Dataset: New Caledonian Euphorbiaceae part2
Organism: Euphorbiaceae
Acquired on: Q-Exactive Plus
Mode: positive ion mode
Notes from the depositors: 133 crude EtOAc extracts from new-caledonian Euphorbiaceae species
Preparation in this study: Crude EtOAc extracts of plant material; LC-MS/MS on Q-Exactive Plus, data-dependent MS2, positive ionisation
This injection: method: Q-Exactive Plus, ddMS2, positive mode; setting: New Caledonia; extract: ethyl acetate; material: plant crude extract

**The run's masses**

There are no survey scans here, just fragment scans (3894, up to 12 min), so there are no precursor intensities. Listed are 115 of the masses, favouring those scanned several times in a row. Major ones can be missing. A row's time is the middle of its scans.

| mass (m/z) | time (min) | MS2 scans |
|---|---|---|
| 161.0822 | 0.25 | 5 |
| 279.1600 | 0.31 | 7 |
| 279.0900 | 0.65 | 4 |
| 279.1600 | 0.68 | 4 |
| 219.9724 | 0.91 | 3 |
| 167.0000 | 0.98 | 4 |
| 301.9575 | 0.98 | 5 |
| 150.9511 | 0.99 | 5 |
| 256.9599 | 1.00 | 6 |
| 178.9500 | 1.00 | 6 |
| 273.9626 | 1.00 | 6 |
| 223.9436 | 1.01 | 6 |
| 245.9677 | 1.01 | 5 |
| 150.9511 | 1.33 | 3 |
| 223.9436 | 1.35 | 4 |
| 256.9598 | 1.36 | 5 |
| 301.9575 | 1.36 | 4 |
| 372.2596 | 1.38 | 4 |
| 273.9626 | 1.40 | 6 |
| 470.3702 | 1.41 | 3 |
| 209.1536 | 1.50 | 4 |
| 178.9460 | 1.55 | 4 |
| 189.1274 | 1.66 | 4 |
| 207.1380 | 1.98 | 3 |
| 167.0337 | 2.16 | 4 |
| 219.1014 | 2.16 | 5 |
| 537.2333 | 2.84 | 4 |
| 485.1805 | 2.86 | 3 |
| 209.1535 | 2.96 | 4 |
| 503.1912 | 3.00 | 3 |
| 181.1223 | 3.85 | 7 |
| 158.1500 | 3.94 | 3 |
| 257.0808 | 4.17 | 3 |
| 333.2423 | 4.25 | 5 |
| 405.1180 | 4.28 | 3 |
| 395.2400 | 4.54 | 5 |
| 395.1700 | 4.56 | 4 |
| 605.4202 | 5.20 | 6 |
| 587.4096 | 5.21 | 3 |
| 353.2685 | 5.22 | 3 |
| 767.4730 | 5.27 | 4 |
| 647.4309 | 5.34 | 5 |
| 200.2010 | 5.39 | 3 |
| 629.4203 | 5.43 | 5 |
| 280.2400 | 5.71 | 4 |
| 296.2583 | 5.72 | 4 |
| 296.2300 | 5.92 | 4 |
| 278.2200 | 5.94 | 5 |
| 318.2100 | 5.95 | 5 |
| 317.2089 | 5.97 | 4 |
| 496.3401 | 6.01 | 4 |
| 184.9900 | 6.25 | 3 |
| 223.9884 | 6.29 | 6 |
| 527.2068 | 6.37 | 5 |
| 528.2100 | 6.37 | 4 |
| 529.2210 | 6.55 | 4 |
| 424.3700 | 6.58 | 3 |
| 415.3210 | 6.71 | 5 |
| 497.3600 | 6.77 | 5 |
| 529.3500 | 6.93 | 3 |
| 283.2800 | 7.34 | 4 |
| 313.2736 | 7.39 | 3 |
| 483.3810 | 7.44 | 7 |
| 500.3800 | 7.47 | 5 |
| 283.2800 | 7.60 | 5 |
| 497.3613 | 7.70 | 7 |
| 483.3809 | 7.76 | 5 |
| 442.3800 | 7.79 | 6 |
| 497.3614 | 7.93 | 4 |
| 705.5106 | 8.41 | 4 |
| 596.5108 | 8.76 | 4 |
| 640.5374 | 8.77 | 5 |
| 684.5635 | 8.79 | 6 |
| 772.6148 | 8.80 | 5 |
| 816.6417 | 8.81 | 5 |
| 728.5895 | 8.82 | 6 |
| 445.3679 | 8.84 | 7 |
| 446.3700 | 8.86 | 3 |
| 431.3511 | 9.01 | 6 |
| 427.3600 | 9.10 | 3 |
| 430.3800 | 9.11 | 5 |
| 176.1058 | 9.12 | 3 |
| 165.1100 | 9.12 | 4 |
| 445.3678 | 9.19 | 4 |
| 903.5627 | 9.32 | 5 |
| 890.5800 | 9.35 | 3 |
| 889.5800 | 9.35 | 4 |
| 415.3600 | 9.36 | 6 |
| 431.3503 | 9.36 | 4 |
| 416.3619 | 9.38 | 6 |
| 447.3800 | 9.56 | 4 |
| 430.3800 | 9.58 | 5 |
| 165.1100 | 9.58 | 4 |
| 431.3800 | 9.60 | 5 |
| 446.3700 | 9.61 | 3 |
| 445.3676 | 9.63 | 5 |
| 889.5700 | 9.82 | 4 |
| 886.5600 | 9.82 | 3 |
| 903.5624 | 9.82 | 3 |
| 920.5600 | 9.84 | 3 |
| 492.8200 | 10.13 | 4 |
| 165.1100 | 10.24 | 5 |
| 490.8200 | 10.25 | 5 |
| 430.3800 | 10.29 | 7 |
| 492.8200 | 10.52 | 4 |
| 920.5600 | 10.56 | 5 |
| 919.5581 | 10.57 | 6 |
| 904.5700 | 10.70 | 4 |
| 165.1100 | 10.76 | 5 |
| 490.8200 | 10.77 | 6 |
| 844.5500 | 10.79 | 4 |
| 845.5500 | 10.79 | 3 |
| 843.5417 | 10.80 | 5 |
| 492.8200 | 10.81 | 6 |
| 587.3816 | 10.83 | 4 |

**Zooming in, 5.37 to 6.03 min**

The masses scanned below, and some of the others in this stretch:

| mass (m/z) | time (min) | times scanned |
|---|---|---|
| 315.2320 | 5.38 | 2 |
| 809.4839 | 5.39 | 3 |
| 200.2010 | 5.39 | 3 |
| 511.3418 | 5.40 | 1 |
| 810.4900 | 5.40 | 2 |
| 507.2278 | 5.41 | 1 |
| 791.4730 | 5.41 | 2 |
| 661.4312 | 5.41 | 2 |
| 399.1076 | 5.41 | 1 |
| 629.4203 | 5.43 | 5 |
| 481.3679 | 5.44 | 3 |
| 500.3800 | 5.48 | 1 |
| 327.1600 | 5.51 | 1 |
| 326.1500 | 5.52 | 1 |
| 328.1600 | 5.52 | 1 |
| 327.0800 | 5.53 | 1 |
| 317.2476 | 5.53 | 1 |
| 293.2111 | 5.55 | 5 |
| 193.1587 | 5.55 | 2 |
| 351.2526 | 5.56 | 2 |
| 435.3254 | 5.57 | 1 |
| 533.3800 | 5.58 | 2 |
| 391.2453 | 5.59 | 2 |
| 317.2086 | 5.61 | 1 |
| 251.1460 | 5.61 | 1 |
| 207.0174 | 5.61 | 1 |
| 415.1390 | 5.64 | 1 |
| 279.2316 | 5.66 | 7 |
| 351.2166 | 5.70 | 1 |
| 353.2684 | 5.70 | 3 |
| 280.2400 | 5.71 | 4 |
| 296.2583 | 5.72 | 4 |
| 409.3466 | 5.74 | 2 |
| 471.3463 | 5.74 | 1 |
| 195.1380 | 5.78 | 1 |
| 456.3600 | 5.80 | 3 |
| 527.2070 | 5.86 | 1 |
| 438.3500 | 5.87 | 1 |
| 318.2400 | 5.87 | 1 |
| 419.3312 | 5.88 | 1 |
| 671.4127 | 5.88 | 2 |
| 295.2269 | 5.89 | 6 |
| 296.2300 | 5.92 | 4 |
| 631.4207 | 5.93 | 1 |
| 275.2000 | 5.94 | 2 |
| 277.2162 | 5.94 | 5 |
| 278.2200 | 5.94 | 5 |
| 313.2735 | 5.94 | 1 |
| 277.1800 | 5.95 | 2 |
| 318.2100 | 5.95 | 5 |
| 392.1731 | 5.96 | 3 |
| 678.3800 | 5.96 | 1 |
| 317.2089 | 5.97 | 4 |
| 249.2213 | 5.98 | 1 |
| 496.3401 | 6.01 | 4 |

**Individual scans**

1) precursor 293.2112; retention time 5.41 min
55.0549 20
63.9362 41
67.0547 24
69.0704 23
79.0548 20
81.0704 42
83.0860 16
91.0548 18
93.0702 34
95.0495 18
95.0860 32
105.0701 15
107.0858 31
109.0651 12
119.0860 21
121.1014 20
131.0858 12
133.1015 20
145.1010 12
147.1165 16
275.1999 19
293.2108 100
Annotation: Fragment formulas: 107.0858 C8H11+, 95.0860 C7H11+, 93.0702 C7H9+, 81.0704 C6H9+, 69.0704 C5H9+, 67.0547 C5H7+. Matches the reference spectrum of FA 18:2;O3: C18H32O5, ion [M+H-2H2O]+. Compound class: fatty acid.

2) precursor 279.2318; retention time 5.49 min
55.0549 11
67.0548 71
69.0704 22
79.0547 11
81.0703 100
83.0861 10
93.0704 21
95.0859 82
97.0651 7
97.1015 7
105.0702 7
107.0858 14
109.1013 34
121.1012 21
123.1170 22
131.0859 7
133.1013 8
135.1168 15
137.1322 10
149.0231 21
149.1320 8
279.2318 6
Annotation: Lipid FA 18:2;O (C18H32O3, [M+H-H2O]+), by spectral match. Class: fatty acid.

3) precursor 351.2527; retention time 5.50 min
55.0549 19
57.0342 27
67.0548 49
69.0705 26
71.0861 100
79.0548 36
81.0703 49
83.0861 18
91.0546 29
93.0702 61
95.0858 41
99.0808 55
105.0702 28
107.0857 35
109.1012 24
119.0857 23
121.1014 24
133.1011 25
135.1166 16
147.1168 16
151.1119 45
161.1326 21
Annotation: Fragments: 95.0858 C7H11+, 93.0702 C7H9+, 81.0703 C6H9+, 79.0548 C6H7+, 71.0861 C5H11+, 67.0548 C5H7+. [M+H]+ of C21H34O4. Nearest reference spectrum 10-Gingerol, CCCCCCCCCC(O)CC(=O)CCc1ccc(O)c(OC)c1; the fit is partial, so an isomer is as likely. The spectrum does not place double bonds or branches. Compound class: Phenols.

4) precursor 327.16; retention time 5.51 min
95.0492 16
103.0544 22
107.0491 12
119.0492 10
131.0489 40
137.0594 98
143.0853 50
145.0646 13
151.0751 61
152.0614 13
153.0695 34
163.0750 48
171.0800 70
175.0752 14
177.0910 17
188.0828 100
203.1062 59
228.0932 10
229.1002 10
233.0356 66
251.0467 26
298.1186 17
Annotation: Reads as calcium adduct ion (CaC17H28O2Na+). (p = 0.51)

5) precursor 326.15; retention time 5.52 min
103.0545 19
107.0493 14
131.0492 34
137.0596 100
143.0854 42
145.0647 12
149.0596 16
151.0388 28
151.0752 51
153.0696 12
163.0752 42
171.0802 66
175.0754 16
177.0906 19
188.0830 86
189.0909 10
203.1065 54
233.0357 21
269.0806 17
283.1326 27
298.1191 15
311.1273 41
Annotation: Low-mass fragments fit 151.0388 C8H7O3+, 143.0854 C11H11+, 107.0493 C7H7O+, 103.0545 C8H7+.

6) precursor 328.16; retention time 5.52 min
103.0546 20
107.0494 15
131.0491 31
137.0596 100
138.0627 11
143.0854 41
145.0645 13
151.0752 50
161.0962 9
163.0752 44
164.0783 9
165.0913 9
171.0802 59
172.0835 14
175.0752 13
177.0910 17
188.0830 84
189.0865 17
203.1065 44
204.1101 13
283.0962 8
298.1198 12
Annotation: Low-mass fragments fit 107.0494 C7H7O+, 103.0546 C8H7+.

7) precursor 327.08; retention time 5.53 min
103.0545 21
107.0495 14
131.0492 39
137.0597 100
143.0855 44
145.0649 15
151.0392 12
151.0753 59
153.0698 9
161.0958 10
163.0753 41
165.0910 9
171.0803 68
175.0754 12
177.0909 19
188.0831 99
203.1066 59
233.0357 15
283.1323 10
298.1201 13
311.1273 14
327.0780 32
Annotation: Reads as calcium adduct ion (CaC11H19N4O3S+). (p = 0.53)

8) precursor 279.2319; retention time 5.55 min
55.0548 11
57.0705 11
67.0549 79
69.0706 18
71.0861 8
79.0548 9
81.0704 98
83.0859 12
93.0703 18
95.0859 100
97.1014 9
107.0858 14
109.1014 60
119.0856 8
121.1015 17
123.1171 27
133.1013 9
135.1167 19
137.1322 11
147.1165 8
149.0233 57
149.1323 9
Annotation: Fragment formulas: 95.0859 C7H11+, 81.0704 C6H9+, 67.0549 C5H7+. [M+H-H2O]+ of FA 18:2;O, C18H32O3; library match, given at the level the spectrum supports. Only the carbons, unsaturation and extra oxygens of the chain are known. Compound class: fatty acid.

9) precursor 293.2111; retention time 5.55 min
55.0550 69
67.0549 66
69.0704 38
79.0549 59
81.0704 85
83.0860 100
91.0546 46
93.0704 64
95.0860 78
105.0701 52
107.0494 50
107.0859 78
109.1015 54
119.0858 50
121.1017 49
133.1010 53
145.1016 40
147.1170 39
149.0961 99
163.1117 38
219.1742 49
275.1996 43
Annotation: FA 18:3;O2, C18H30O4, [M+H-H2O]+ (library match). Class: fatty acid.

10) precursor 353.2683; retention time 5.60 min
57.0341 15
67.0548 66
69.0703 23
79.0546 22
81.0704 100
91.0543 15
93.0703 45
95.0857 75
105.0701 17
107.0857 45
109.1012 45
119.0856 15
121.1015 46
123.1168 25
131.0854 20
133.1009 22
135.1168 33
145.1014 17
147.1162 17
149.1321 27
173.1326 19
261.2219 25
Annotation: C21H36O4, seen as [M+H]+: MG 18:3. Compound class: monoacylglycerol.

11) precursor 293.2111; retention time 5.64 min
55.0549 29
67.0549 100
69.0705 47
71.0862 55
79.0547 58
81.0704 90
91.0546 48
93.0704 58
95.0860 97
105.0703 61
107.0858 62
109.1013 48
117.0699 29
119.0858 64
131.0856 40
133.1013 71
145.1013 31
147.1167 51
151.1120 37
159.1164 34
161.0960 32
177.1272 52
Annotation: Assigned product ions: 95.0860 C7H11+, 81.0704 C6H9+, 67.0549 C5H7+. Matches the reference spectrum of FA 18:3;O2: C18H30O4, ion [M+H-H2O]+. Only the carbons, unsaturation and extra oxygens of the chain are known. Class: fatty acid.

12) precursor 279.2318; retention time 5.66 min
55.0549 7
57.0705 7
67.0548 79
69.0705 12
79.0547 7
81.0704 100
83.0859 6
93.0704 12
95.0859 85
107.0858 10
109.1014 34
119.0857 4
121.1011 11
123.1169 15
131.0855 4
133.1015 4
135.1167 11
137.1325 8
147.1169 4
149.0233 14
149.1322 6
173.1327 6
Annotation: Fragments: 123.1169 C9H15+, 109.1014 C8H13+, 95.0859 C7H11+, 93.0704 C7H9+, 81.0704 C6H9+, 67.0548 C5H7+. [M+H-H2O]+ of FA 18:2;O, C18H32O3; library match, given at the level the spectrum supports. Belongs to fatty acid.

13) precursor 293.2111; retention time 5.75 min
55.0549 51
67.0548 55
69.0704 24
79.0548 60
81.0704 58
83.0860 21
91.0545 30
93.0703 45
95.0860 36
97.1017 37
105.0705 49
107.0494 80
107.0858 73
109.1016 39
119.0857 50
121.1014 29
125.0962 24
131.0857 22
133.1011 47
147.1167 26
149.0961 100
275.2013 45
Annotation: FA 18:3;O2, C18H30O4, [M+H-H2O]+ (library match). Only the carbons, unsaturation and extra oxygens of the chain are known. (fatty acid)

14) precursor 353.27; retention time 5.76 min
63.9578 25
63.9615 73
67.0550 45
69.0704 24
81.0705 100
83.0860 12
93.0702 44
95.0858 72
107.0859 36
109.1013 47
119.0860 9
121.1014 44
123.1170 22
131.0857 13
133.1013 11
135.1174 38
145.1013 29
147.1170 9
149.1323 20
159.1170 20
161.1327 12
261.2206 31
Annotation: Fragment formulas: 109.1013 C8H13+, 95.0858 C7H11+, 81.0705 C6H9+, 67.0550 C5H7+. MG 18:3, C21H36O4, [M+H]+ (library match). (monoacylglycerol)

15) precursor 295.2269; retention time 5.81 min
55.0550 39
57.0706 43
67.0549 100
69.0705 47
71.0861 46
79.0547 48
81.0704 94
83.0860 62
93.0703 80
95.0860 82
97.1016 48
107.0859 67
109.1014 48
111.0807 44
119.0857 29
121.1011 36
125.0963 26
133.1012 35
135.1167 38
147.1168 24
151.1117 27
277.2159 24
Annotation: Assigned ions: 81.0704 C6H9+, 67.0549 C5H7+. C18H30O3, seen as [M+H]+: FA 18:3;O. The places of the oxygens and of any double bond are not determined. (fatty acid)

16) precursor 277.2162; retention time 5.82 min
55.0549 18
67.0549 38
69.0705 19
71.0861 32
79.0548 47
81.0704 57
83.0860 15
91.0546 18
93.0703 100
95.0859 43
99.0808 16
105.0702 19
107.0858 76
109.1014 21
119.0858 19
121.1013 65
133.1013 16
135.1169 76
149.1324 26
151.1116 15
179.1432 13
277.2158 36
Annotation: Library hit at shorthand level: FA 18:4 | C18H28O2 | [M+H]+. The chain is known only by its carbons and double bonds. Compound class: fatty acid.

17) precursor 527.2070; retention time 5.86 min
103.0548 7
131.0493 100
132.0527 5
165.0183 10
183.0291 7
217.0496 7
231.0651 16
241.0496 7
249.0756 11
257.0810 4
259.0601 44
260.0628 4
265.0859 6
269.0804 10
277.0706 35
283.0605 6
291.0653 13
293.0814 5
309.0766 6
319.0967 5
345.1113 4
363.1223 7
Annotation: Low-mass fragments fit 103.0548 C8H7+.

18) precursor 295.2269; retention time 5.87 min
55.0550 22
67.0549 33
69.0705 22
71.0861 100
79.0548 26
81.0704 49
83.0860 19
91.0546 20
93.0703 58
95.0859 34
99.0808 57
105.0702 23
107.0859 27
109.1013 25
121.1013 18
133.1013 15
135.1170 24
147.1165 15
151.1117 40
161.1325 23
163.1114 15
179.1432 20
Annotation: C18H30O3, seen as [M+H]+: FA 18:3;O. Only the carbons, unsaturation and extra oxygens of the chain are known. Class: fatty acid.

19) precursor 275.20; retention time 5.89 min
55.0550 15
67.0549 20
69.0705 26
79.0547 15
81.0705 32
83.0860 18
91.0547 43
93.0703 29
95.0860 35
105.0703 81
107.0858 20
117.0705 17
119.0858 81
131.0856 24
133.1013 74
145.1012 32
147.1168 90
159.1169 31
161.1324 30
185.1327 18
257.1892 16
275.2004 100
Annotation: [M+H-H2O]+ of FA 18:4;O, C18H28O3; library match, given at the level the spectrum supports. Class: fatty acid.

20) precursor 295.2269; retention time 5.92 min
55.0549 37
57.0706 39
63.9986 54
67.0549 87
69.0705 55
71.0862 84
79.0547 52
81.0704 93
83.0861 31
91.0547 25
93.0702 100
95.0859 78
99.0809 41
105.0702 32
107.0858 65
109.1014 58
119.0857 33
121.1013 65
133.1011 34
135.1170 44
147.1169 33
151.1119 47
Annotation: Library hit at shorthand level: FA 18:3;O | C18H30O3 | [M+H]+. Compound class: fatty acid.

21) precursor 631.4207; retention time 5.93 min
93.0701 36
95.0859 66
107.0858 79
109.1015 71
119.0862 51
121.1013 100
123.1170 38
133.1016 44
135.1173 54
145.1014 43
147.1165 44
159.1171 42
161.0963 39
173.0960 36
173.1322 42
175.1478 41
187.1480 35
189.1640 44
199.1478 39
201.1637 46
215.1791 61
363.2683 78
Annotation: Low-mass fragments fit 135.1173 C10H15+, 119.0862 C9H11+, 109.1015 C8H13+, 107.0858 C8H11+, 95.0859 C7H11+.

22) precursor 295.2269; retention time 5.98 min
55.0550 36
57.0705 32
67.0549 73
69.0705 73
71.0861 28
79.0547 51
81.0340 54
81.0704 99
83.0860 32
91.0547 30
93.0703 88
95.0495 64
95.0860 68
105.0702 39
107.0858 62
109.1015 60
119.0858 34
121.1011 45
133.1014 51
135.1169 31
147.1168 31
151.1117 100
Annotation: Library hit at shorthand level: FA 18:3;O | C18H30O3 | [M+H]+. (fatty acid)

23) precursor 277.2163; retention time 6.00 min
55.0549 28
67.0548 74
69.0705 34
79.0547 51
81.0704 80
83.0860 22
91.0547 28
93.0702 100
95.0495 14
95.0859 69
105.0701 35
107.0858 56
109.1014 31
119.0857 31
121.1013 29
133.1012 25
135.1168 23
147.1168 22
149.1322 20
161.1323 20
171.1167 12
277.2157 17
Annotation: Lipid FA 18:4 (C18H28O2, [M+H]+), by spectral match. The chain is known only by its carbons and double bonds. Belongs to fatty acid.

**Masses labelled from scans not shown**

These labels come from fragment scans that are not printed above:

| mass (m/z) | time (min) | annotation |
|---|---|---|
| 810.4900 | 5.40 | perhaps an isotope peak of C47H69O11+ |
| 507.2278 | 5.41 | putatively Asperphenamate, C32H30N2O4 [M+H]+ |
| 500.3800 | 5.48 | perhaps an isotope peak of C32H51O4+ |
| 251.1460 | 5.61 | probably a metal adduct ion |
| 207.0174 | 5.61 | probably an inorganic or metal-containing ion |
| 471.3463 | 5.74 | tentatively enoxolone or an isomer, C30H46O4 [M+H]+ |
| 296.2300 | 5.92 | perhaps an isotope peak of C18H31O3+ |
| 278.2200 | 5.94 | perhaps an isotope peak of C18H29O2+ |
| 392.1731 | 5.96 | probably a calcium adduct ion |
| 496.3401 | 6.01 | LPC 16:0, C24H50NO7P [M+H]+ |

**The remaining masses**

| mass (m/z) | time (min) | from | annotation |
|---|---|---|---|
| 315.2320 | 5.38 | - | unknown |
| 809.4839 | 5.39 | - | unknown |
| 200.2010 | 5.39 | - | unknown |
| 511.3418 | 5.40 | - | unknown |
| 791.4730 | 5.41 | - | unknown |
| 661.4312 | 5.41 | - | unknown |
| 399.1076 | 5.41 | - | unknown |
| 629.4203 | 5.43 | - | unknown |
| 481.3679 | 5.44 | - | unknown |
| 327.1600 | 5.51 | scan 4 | probably a calcium adduct ion |
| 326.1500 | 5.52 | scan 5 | unknown |
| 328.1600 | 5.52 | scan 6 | unknown |
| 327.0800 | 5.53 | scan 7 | probably a calcium adduct ion |
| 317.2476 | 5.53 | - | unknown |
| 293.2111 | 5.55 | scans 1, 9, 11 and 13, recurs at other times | putatively FA 18:2;O3, C18H32O5 [M+H-2H2O]+ (perhaps background, or a peak's tail) |
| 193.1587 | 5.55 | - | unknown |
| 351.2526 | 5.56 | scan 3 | tentatively 10-Gingerol or an isomer, C21H34O4 [M+H]+ |
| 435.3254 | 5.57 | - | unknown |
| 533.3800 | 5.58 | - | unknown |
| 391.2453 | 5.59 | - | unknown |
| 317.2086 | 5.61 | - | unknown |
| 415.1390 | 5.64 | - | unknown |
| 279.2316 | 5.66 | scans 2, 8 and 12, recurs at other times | putatively FA 18:2;O, C18H32O3 [M+H-H2O]+ (perhaps background, or a peak's tail) |
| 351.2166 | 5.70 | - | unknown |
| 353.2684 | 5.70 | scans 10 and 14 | putatively MG 18:3, C21H36O4 [M+H]+ |
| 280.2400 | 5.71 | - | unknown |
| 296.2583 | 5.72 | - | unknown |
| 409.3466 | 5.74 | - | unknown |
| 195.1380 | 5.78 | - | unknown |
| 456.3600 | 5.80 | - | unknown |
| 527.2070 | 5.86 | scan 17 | unknown |
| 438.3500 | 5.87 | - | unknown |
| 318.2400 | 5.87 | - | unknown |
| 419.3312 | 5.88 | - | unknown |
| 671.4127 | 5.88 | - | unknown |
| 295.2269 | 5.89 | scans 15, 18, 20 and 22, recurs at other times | putatively FA 18:3;O, C18H30O3 [M+H]+ (perhaps background, or a peak's tail) |
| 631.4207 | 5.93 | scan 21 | unknown |
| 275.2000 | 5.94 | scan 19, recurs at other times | putatively FA 18:4;O, C18H28O3 [M+H-H2O]+ (perhaps background, or a peak's tail) |
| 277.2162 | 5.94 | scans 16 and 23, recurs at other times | putatively FA 18:4, C18H28O2 [M+H]+ (perhaps background, or a peak's tail) |
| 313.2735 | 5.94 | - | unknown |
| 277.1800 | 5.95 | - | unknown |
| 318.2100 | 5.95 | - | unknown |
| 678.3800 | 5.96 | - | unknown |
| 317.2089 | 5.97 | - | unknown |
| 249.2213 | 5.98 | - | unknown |